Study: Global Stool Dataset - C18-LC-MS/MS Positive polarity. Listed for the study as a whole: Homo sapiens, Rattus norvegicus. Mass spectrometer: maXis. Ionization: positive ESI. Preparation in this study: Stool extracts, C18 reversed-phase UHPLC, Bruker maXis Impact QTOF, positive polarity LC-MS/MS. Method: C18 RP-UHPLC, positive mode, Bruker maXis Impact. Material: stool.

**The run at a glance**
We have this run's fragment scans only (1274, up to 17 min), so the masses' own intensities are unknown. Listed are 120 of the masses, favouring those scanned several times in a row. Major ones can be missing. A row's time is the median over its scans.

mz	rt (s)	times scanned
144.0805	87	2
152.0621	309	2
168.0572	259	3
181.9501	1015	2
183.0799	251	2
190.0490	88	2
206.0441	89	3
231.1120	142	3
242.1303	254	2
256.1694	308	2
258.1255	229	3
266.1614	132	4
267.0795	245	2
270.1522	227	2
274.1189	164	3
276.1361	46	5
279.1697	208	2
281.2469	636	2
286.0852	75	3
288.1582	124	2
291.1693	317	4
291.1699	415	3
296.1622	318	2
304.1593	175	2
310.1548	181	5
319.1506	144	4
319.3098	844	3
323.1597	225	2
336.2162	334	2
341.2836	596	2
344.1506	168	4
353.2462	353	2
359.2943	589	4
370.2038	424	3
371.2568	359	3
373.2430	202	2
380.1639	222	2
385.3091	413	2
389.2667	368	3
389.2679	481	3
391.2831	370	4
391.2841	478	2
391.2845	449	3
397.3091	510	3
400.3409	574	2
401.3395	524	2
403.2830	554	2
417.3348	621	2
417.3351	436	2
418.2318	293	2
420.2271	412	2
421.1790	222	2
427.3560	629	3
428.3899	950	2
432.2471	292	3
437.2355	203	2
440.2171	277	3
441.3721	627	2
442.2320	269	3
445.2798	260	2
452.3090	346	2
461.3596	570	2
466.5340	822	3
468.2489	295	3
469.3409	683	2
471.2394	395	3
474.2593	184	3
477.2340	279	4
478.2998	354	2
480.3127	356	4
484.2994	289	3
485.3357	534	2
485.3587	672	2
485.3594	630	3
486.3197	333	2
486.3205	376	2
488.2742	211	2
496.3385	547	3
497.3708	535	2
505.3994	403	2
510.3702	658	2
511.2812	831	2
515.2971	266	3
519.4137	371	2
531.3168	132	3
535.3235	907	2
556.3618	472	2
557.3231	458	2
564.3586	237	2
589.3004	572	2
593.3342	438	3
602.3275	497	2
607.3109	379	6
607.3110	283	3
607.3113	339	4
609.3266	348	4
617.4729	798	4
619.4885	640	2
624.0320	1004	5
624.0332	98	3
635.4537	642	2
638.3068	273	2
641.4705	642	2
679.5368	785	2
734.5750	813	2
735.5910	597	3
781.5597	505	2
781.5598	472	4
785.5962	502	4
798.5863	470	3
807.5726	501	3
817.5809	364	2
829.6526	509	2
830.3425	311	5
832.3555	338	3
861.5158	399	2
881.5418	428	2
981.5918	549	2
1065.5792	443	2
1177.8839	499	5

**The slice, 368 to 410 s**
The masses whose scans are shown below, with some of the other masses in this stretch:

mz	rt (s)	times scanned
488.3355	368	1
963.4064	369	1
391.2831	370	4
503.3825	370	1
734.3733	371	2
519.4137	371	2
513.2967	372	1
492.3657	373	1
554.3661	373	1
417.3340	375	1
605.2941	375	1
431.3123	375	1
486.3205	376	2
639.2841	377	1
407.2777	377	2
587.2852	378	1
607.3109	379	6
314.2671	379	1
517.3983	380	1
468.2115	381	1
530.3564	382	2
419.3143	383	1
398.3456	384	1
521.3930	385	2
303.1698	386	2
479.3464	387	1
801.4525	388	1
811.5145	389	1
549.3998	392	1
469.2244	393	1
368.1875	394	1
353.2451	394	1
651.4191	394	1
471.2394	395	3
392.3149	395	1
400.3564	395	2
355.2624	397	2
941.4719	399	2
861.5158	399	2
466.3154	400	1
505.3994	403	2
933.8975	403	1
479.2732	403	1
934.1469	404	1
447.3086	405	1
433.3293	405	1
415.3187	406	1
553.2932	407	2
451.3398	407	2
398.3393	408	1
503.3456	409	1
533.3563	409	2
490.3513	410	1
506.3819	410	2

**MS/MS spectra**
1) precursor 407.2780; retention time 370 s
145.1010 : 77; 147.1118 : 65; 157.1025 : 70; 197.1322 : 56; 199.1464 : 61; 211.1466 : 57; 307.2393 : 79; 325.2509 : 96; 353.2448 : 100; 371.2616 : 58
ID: Ion formula C24H39O5+; adduct and structure open.

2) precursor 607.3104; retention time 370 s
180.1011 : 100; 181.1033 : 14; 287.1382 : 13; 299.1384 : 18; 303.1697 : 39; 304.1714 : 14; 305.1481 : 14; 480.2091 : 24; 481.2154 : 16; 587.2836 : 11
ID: Ion C33H43N4O7+, likely [M+H]+ of C33H42N4O7; structure open. (p = 0.95). Likely class: Tetrapyrroles and derivatives.
Peak formulas, by exact mass:
- 180.1011 C10H14NO2+
- 287.1382 C16H19N2O3+
- 299.1384 C17H19N2O3+
- 303.1697 C17H23N2O3+
- 305.1481 C16H21N2O4+
- 480.2091 C26H30N3O6+

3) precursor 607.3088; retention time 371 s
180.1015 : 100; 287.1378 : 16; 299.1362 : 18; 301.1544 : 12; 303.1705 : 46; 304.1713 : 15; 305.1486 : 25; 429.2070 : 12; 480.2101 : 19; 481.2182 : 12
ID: Ion C33H43N4O7+, likely [M+H]+ of C33H42N4O7; structure open. (p = 0.94).
Peak formulas, by exact mass:
- 180.1015 C10H14NO2+
- 287.1378 C16H19N2O3+
- 299.1362 C17H19N2O3+
- 301.1544 C17H21N2O3+
- 303.1705 C17H23N2O3+
- 305.1486 C16H21N2O4+
- 480.2101 C26H30N3O6+
- 481.2182 C28H33O7+

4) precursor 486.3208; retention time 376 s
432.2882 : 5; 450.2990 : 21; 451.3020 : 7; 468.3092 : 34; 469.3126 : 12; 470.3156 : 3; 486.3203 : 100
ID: Ion formula C29H44NO5+; adduct and structure open. (p = 0.97).
Peak formulas, by exact mass:
- 432.2882 C29H38NO2+ (3 H2O lost)
- 450.2990 C29H40NO3+ (2 H2O lost)
- 468.3092 C29H42NO4+ (H2O lost)
- 486.3203 C29H44NO5+ (precursor)

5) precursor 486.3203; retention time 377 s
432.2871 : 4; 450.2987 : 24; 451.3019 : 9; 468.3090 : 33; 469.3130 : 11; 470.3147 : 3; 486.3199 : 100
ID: Ion formula C29H44NO5+; adduct and structure open. (p = 0.97).
Peak formulas, by exact mass:
- 432.2871 C29H38NO2+ (3 H2O lost)
- 450.2987 C29H40NO3+ (2 H2O lost)
- 468.3090 C29H42NO4+ (H2O lost)
- 486.3199 C29H44NO5+ (precursor)

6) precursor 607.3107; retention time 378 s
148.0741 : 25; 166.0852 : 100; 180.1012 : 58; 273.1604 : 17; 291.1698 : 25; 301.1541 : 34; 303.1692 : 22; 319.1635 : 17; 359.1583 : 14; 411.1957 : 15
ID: Ion C33H43N4O7+, likely [M+H]+ of C33H42N4O7; structure open. (p = 0.87). Likely class: Tetrapyrroles and derivatives.
Peak formulas, by exact mass:
- 166.0852 C9H12NO2+
- 180.1012 C10H14NO2+
- 273.1604 C16H21N2O2+
- 291.1698 C16H23N2O3+
- 301.1541 C17H21N2O3+
- 303.1692 C17H23N2O3+
- 319.1635 C17H23N2O4+
- 359.1583 C19H23N2O5+
- 411.1957 C28H27O3+

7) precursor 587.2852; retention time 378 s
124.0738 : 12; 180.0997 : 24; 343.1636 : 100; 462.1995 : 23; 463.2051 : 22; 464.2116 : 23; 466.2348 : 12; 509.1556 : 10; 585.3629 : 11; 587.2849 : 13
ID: Best ion formula, uncertain: C33H39N4O6+. (p = 0.86).
Peak formulas, by exact mass:
- 124.0738 C5H8N4+•
- 180.0997 C8H12N4O+•
- 343.1636 C19H23N2O4+
- 462.1995 C26H28N3O5+
- 466.2348 C31H32NO3+
- 587.2849 C33H39N4O6+ (precursor)

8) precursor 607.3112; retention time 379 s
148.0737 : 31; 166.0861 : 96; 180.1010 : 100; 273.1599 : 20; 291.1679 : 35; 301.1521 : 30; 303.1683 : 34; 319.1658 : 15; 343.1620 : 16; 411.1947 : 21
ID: Ion C33H43N4O7+, likely [M+H]+ of C33H42N4O7; structure open. (p = 0.89). Likely class: Tetrapyrroles and derivatives.
Peak formulas, by exact mass:
- 148.0737 C7H8N4+•
- 166.0861 C9H12NO2+
- 180.1010 C10H14NO2+
- 273.1599 C16H21N2O2+
- 291.1679 C16H23N2O3+
- 301.1521 C17H21N2O3+
- 303.1683 C17H23N2O3+
- 343.1620 C19H23N2O4+
- 411.1947 C28H27O3+

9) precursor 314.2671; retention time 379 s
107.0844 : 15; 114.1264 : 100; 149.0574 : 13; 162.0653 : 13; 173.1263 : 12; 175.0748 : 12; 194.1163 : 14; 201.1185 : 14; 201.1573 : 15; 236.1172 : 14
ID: Best ion formula, uncertain: C18H36NO3+. This scan alone may not settle the call. Some main peaks are unassigned, so the spectrum may be mixed.

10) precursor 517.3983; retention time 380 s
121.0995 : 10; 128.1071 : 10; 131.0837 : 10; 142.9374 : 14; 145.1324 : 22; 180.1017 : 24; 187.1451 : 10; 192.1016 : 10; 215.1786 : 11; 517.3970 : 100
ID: Ion formula C31H53N2O4+; adduct and structure open. This scan alone may not settle the call.

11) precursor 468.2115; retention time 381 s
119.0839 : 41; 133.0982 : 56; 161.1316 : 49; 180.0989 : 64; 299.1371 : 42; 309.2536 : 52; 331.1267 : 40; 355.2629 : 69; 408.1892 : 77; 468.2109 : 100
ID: Best ion formula, uncertain: C25H30N3O6+. This scan alone may not settle the call. (p = 0.86).
Peak formulas, by exact mass:
- 161.1316 C12H17+
- 299.1371 C17H19N2O3+
- 331.1267 C17H19N2O5+
- 408.1892 C23H26N3O4+ (C2H4O2 lost)
- 468.2109 C25H30N3O6+ (precursor)

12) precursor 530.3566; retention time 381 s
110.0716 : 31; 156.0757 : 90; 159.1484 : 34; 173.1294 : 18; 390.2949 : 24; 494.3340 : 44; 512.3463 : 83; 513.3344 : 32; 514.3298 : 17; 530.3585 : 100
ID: Ion C30H48N3O5+, likely [M+H]+ of C30H47N3O5; structure open. (p = 0.95). Likely class: Steroids and steroid derivatives.
Structure candidates for C30H47N3O5 [M+H]+, most likely first:
- CC(CCC(=O)O)C1CCC2C3C(O)CC4CC(NC(Cc5cnc[nH]5)C(=O)O)CCC4(C)C3CCC12C 8%
- His-CDCA, CC(CCC(=O)NC(Cc1cnc[nH]1)C(=O)O)C1CCC2C3C(O)CC4CC(O)CCC4(C)C3CCC12C 7%
- other 85%
Peak formulas, by exact mass:
- 110.0716 C5H8N3+
- 156.0757 C6H10N3O2+
- 159.1484 C8H19N2O+
- 390.2949 C19H40N3O5+
- 494.3340 C30H44N3O3+ (2 H2O lost)
- 512.3463 C30H46N3O4+ (H2O lost)
- 530.3585 C30H48N3O5+ (precursor)

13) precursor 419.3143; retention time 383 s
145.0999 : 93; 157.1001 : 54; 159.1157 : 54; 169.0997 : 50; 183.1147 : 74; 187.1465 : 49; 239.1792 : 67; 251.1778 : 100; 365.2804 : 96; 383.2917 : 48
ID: Ion formula C26H43O4+; adduct and structure open. (p = 0.98).
Peak formulas, by exact mass:
- 145.0999 C11H13+
- 157.1001 C12H13+
- 159.1157 C12H15+
- 169.0997 C13H13+
- 187.1465 C14H19+
- 365.2804 C26H37O+ (3 H2O lost)
- 383.2917 C26H39O2+ (2 H2O lost)

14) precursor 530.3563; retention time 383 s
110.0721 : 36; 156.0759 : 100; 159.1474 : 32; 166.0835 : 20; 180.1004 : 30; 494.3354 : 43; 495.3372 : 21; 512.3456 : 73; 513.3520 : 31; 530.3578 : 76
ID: [M+H]+ of C30H47N3O5; probably His-CDCA, CC(CCC(=O)NC(Cc1cnc[nH]1)C(=O)O)C1CCC2C3C(O)CC4CC(O)CCC4(C)C3CCC12C or a near isomer. (p = 0.84). Likely class: Steroids and steroid derivatives.
Structure candidates for C30H47N3O5 [M+H]+, most likely first:
- His-CDCA, CC(CCC(=O)NC(Cc1cnc[nH]1)C(=O)O)C1CCC2C3C(O)CC4CC(O)CCC4(C)C3CCC12C 26%
- His-DCA, CC(CCC(=O)NC(Cc1cnc[nH]1)C(=O)O)C1CCC2C3CCC4CC(O)CCC4(C)C3CC(O)C12C 8%
- other 66%
Peak formulas, by exact mass:
- 156.0759 C6H10N3O2+
- 180.1004 C10H14NO2+
- 494.3354 C30H44N3O3+ (2 H2O lost)
- 512.3456 C30H46N3O4+ (H2O lost)
- 513.3520 C30H47N3O4+•
- 530.3578 C30H48N3O5+ (precursor)

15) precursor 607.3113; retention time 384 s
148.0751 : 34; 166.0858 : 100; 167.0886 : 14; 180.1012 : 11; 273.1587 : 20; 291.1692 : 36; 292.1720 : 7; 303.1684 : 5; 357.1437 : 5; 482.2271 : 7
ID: Ion C33H43N4O7+, likely [M+H]+ of C33H42N4O7; structure open. (p = 0.72). Likely class: Tetrapyrroles and derivatives.
Peak formulas, by exact mass:
- 148.0751 C9H10NO+
- 166.0858 C9H12NO2+
- 180.1012 C10H14NO2+
- 273.1587 C16H21N2O2+
- 291.1692 C16H23N2O3+
- 303.1684 C17H23N2O3+
- 357.1437 C19H21N2O5+
- 482.2271 C26H32N3O6+

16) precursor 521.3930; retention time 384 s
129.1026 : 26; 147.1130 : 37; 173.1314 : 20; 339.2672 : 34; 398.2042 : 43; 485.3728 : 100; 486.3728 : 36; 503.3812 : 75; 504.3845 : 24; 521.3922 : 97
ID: Ion formula C30H53N2O5+; adduct and structure open. (p = 1.00). Likely class: Steroids and steroid derivatives.
Structure candidates for C30H52N2O5 [M+H]+, most likely first:
- Lys-CDCA, CC(CCC(=O)NC(CCCCN)C(=O)O)C1CCC2C3C(O)CC4CC(O)CCC4(C)C3CCC12C 5%
- CC(CCC(=O)NCCCCC(N)C(=O)O)C1CCC2C3C(O)CC4CC(O)CCC4(C)C3CCC12C (in silico) 4%
- CC(CCC(=O)NCCCCC(N)C(=O)O)C1CCC2C3CCC4CC(O)CCC4(C)C3CC(O)C12C 4%
- CC(CCC(=O)NCCCCC(N)C(=O)O)C1CCC2C3CC(O)C4CC(O)CCC4(C)C3CCC12C (in silico) 3%
- other 84%
Peak formulas, by exact mass:
- 129.1026 C6H13N2O+
- 147.1130 C6H15N2O2+
- 173.1314 C13H17+
- 485.3728 C30H49N2O3+ (2 H2O lost)
- 503.3812 C30H51N2O4+ (H2O lost)
- 521.3922 C30H53N2O5+ (precursor)

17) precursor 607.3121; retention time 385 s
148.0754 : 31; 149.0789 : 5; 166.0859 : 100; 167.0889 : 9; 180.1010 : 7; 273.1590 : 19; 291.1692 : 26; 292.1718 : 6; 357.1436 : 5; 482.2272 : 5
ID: Ion C33H43N4O7+, likely [M+H]+ of C33H42N4O7; structure open. (p = 0.72). Likely class: Tetrapyrroles and derivatives.
Peak formulas, by exact mass:
- 148.0754 C9H10NO+
- 166.0859 C9H12NO2+
- 180.1010 C10H14NO2+
- 273.1590 C16H21N2O2+
- 291.1692 C16H23N2O3+
- 357.1436 C19H21N2O5+
- 482.2272 C26H32N3O6+

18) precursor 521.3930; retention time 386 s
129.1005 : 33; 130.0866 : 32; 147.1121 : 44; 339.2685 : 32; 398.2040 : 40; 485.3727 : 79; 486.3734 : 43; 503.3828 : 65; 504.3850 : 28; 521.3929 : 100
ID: [M+H]+ of C30H52N2O5; a weak lead is Lys-DCA, CC(CCC(=O)NC(CCCCN)C(=O)O)C1CCC2C3CCC4CC(O)CCC4(C)C3CC(O)C12C or something close to it. (p = 0.60).
Structure candidates for C30H52N2O5 [M+H]+, most likely first:
- Lys-DCA, CC(CCC(=O)NC(CCCCN)C(=O)O)C1CCC2C3CCC4CC(O)CCC4(C)C3CC(O)C12C 10%
- Lys-CDCA, CC(CCC(=O)NC(CCCCN)C(=O)O)C1CCC2C3C(O)CC4CC(O)CCC4(C)C3CCC12C 5%
- CC(CCC(=O)NCCCCC(N)C(=O)O)C1CCC2C3C(O)CC4CC(O)CCC4(C)C3CCC12C (in silico) 5%
- CC(CCC(=O)NC(CCCCN)C(=O)O)C1CCC2C3C(O)CC4CCCCC4(C)C3CC(O)C12C (in silico) 3%
- other 77%
Peak formulas, by exact mass:
- 130.0866 C6H12NO2+
- 147.1121 C6H15N2O2+
- 485.3727 C30H49N2O3+ (2 H2O lost)
- 503.3828 C30H51N2O4+ (H2O lost)
- 521.3929 C30H53N2O5+ (precursor)

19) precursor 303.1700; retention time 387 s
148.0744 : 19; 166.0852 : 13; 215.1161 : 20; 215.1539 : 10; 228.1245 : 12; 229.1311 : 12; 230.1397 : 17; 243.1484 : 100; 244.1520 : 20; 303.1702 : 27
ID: Ion formula C17H23N2O3+; adduct and structure open. (p = 1.00). Likely class: Tetrapyrroles and derivatives.
Peak formulas, by exact mass:
- 148.0744 C9H10NO+
- 166.0852 C9H12NO2+
- 215.1161 C13H15N2O+ (C4H8O2 lost)
- 215.1539 C14H19N2+ (C3H4O3 lost)
- 228.1245 C14H16N2O+•
- 229.1311 C14H17N2O+ (C3H6O2 lost)
- 230.1397 C14H18N2O+•
- 243.1484 C15H19N2O+ (C2H4O2 lost)
- 303.1702 C17H23N2O3+ (precursor)

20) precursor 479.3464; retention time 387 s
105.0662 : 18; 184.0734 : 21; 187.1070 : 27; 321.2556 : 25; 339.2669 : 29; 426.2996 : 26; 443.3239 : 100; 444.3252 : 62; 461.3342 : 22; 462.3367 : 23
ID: Best ion formula, uncertain: C27H47N2O5+. (p = 0.81). Likely class: Steroids and steroid derivatives.
Structure candidates for C27H46N2O5 [M+H]+, most likely first:
- CC(NC(=O)CCC(C)C1CCC2C3C(O)CC4CC(O)CCC4(C)C3CCC12C)C(=O)NO 8%
- CC(CCC(=O)NCCC(=O)NO)C1CCC2C3C(O)CC4CC(O)CCC4(C)C3CCC12C 8%
- CC(CCC(=O)O)C1CCC2C3CCC4CC(OC(=O)NCCN)CCC4(C)C3CC(O)C12C 7%
- CC(CCC(=O)NC(CO)C(N)=O)C1CCC2C3CCC4CC(O)CCC4(C)C3CC(O)C12C (in silico) 4%
- other 73%
Peak formulas, by exact mass:
- 105.0662 C3H9N2O2+
- 187.1070 C8H15N2O3+
- 321.2556 C24H33+
- 339.2669 C24H35O+
- 426.2996 C27H40NO3+ (2 H2O + NH3 lost)
- 443.3239 C27H43N2O3+ (2 H2O lost)
- 461.3342 C27H45N2O4+ (H2O lost)

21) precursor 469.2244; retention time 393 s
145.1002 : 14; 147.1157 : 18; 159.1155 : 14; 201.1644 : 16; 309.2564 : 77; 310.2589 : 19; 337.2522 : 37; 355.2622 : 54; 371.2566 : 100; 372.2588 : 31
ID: Fragments with one fitting formula: 159.1155 C12H15+, 147.1157 C11H15+, 145.1002 C11H13+.

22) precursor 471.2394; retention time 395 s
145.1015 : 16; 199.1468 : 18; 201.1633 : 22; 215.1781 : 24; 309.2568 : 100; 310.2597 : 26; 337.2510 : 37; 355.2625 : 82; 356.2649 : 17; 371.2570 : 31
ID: Ion C24H39O7S+, likely [M+H]+ of C24H38O7S; structure open. (p = 0.84). Likely class: Steroids and steroid derivatives.
Structure candidates for C24H38O7S [M+H]+, most likely first:
- CC(CCC(=O)O)C1CCC2C3CCC4CC(OS(=O)(=O)O)CCC4(C)C3CC(=O)C12C (in silico) 13%
- other 87%
Peak formulas, by exact mass:
- 145.1015 C11H13+
- 199.1468 C15H19+
- 201.1633 C15H21+
- 215.1781 C16H23+
- 309.2568 C23H33+
- 371.2570 C24H35O3+

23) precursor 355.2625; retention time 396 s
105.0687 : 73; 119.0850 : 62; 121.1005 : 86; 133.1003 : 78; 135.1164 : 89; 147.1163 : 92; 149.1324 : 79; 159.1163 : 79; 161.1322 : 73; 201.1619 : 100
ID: Ion formula C24H35O2+; adduct and structure open. (p = 1.00). Likely class: Steroids and steroid derivatives.
Peak formulas, by exact mass:
- 105.0687 C8H9+
- 119.0850 C9H11+
- 121.1005 C9H13+
- 133.1003 C10H13+
- 135.1164 C10H15+
- 147.1163 C11H15+
- 149.1324 C11H17+
- 159.1163 C12H15+
- 161.1322 C12H17+
- 201.1619 C15H21+

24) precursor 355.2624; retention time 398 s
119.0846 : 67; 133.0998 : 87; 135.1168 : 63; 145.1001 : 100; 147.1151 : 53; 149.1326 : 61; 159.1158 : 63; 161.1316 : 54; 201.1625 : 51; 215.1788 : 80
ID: Ion formula C24H35O2+; adduct and structure open. (p = 1.00). Likely class: Steroids and steroid derivatives.
Peak formulas, by exact mass:
- 119.0846 C9H11+
- 133.0998 C10H13+
- 135.1168 C10H15+
- 145.1001 C11H13+
- 149.1326 C11H17+
- 159.1158 C12H15+
- 161.1316 C12H17+
- 201.1625 C15H21+
- 215.1788 C16H23+

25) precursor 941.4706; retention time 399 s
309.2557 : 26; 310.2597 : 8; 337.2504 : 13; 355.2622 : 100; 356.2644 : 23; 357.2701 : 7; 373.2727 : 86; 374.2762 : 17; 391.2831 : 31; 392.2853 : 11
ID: Comes out with scan 22, and together they fit one molecule, C24H38O7S, as [M+H]+ there and [2M+H]+ here. That would make the ion C48H77O14S2+.
Structure candidates for C24H38O7S [2M+H]+, most likely first:
- CC(CCC(=O)O)C1CCC2C3CCC4CC(OS(=O)(=O)O)CCC4(C)C3CC(=O)C12C (in silico) 18%
- other 82%
Peak formulas, by exact mass:
- 309.2557 C23H33+
- 337.2504 C24H33O+
- 355.2622 C24H35O2+
- 373.2727 C24H37O3+
- 391.2831 C24H39O4+

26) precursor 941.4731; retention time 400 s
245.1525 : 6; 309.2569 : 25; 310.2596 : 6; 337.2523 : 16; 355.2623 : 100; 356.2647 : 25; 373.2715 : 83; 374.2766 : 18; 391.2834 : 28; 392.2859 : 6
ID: Elutes with scan 22, and the two masses fit one molecule, C24H38O7S, as [M+H]+ there and [2M+H]+ here. The ion is then C48H77O14S2+.
Structure candidates for C24H38O7S [2M+H]+, most likely first:
- CC(CCC(=O)O)C1CCC2C3CCC4CC(OS(=O)(=O)O)CCC4(C)C3CC(=O)C12C (in silico) 18%
- other 82%
Peak formulas, by exact mass:
- 245.1525 C16H21O2+
- 309.2569 C23H33+
- 337.2523 C24H33O+
- 355.2623 C24H35O2+
- 373.2715 C24H37O3+
- 391.2834 C24H39O4+

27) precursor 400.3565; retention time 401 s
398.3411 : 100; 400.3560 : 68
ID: Ion formula C27H46NO+; adduct and structure open.

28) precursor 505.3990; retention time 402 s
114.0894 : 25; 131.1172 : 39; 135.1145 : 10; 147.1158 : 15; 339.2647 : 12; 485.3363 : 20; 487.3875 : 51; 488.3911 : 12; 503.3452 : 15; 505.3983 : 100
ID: Ion formula C30H53N2O4+; adduct and structure open. This scan alone may not settle the call.

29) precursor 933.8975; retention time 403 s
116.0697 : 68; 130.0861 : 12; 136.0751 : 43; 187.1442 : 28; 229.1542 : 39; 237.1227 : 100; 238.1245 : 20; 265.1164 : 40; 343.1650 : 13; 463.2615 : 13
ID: Fragments with one fitting formula: 130.0861 C6H12NO2+, 116.0697 C5H10NO2+.

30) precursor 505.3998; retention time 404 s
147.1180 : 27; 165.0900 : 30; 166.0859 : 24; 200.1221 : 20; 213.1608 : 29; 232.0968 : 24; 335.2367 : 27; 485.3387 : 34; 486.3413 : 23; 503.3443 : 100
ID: Best ion formula, uncertain: C30H53N2O4+. This scan alone may not settle the call.

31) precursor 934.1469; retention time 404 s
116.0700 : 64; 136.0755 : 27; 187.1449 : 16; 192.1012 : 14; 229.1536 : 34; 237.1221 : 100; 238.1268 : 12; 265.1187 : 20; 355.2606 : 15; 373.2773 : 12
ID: [M+Na]+ of C27H44N7O20P3S; best candidate, uncertain: 3-Hydroxy-3-methylglutaryl-CoA, CC(O)(CC(=O)O)CC(=O)SCCNC(=O)CCNC(=O)C(O)C(C)(C)COP(=O)(O)OP(=O)(O)OCC1OC(n2cnc3c(N)ncnc32)C(O)C1OP(=O)(O)O. This scan alone may not settle the call. (p = 0.51).
Structure candidates for C27H44N7O20P3S [M+Na]+, most likely first:
- 3-Hydroxy-3-methylglutaryl-CoA, CC(O)(CC(=O)O)CC(=O)SCCNC(=O)CCNC(=O)C(O)C(C)(C)COP(=O)(O)OP(=O)(O)OCC1OC(n2cnc3c(N)ncnc32)C(O)C1OP(=O)(O)O 51%
- 3-Hydroxyadipyl-CoA, CC(C)(COP(=O)(O)OP(=O)(O)OCC1OC(n2cnc3c(N)ncnc32)C(O)C1OP(=O)(O)O)C(O)C(=O)NCCC(=O)NCCSC(=O)CC(O)CCC(=O)O 4%
- other 45%
Peak formulas, by exact mass:
- 116.0700 C5H10NO2+
- 136.0755 C8H10NO+

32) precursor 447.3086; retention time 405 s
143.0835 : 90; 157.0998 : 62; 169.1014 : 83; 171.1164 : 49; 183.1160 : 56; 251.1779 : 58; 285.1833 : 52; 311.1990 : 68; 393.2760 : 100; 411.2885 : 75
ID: Ion formula C27H43O5+; adduct and structure open. (p = 0.97).
Peak formulas, by exact mass:
- 157.0998 C12H13+
- 169.1014 C13H13+
- 171.1164 C13H15+
- 183.1160 C14H15+
- 285.1833 C19H25O2+
- 393.2760 C27H37O2+ (3 H2O lost)
- 411.2885 C27H39O3+ (2 H2O lost)

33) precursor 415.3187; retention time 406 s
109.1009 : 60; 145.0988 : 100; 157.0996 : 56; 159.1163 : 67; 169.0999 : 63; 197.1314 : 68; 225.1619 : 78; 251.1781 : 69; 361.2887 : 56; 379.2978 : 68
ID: Ion formula C27H43O3+; adduct and structure open. (p = 0.95). Likely class: Steroids and steroid derivatives.
Peak formulas, by exact mass:
- 109.1009 C8H13+
- 157.0996 C12H13+
- 159.1163 C12H15+
- 169.0999 C13H13+
- 197.1314 C15H17+
- 225.1619 C17H21+
- 361.2887 C27H37+ (3 H2O lost)
- 379.2978 C27H39O+ (2 H2O lost)

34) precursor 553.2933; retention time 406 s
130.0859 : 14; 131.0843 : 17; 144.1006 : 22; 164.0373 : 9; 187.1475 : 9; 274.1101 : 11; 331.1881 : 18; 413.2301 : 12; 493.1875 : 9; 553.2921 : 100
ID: Fragments with one fitting formula: 131.0843 C10H11+.

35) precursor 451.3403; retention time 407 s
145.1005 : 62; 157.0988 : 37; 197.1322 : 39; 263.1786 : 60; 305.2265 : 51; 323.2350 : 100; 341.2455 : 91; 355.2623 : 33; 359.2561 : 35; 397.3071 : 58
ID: Ion formula C27H47O5+; adduct and structure open. This scan alone may not settle the call. Some main peaks are unassigned, so the spectrum may be mixed.

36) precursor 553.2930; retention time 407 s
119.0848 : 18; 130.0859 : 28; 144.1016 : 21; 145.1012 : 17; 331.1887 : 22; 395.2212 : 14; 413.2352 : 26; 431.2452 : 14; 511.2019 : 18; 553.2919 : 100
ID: Fragments with one fitting formula: 145.1012 C11H13+, 144.1016 C7H14NO2+, 119.0848 C9H11+.

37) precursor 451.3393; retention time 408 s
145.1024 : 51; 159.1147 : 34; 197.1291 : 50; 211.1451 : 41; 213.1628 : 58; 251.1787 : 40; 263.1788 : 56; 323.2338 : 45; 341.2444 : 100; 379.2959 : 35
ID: Best ion formula, uncertain: C27H47O5+. Some main peaks are unassigned, so the spectrum may be mixed.

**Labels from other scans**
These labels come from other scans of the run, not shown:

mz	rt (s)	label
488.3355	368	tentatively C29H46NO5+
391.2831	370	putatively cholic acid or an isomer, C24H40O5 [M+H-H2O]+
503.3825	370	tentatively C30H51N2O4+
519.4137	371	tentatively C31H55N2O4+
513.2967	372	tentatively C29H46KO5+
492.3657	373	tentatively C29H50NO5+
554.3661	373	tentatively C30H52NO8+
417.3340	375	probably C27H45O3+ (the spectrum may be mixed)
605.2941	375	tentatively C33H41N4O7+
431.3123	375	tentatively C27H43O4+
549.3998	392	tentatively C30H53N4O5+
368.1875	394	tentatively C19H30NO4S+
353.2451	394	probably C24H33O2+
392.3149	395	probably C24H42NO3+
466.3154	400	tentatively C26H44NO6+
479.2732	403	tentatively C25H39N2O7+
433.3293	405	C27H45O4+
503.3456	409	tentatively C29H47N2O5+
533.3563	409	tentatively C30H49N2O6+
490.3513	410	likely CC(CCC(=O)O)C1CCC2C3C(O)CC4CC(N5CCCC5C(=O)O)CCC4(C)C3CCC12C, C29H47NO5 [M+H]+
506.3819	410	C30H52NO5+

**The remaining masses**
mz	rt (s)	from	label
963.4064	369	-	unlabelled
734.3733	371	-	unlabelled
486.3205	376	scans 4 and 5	C29H44NO5+
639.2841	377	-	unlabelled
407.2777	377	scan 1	probably C24H39O5+
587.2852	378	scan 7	tentatively C33H39N4O6+
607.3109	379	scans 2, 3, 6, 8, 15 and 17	probably C33H42N4O7 [M+H]+
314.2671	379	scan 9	tentatively C18H36NO3+ (the spectrum may be mixed)
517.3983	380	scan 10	probably C31H53N2O4+
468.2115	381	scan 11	tentatively C25H30N3O6+
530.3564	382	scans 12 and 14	likely His-CDCA or an isomer, C30H47N3O5 [M+H]+
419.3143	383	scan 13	C26H43O4+
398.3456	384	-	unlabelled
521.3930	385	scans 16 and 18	tentatively Lys-DCA or an isomer, C30H52N2O5 [M+H]+
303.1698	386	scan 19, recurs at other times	C17H23N2O3+ (perhaps background, or a peak's tail)
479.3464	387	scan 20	tentatively C27H47N2O5+
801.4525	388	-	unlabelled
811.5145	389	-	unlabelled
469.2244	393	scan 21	unlabelled
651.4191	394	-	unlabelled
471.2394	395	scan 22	probably C24H38O7S [M+H]+
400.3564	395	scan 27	probably C27H46NO+
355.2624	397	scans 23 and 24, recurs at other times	C24H35O2+ (perhaps background, or a peak's tail)
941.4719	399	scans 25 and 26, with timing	probably [2M+H]+ of the molecule that gives 471.2394 (C24H38O7S)
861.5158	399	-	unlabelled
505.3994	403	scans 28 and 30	probably C30H53N2O4+
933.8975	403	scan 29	unlabelled
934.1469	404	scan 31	tentatively 3-Hydroxy-3-methylglutaryl-CoA, C27H44N7O20P3S [M+Na]+
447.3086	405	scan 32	C27H43O5+
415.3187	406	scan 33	C27H43O3+
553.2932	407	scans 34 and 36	unlabelled
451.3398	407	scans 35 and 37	probably C27H47O5+ (the spectrum may be mixed)
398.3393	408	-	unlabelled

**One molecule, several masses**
- At 395 s, 2 masses probably come from one molecule, C24H38O7S: 471.2394 [M+H]+ and 941.4719 [2M+H]+.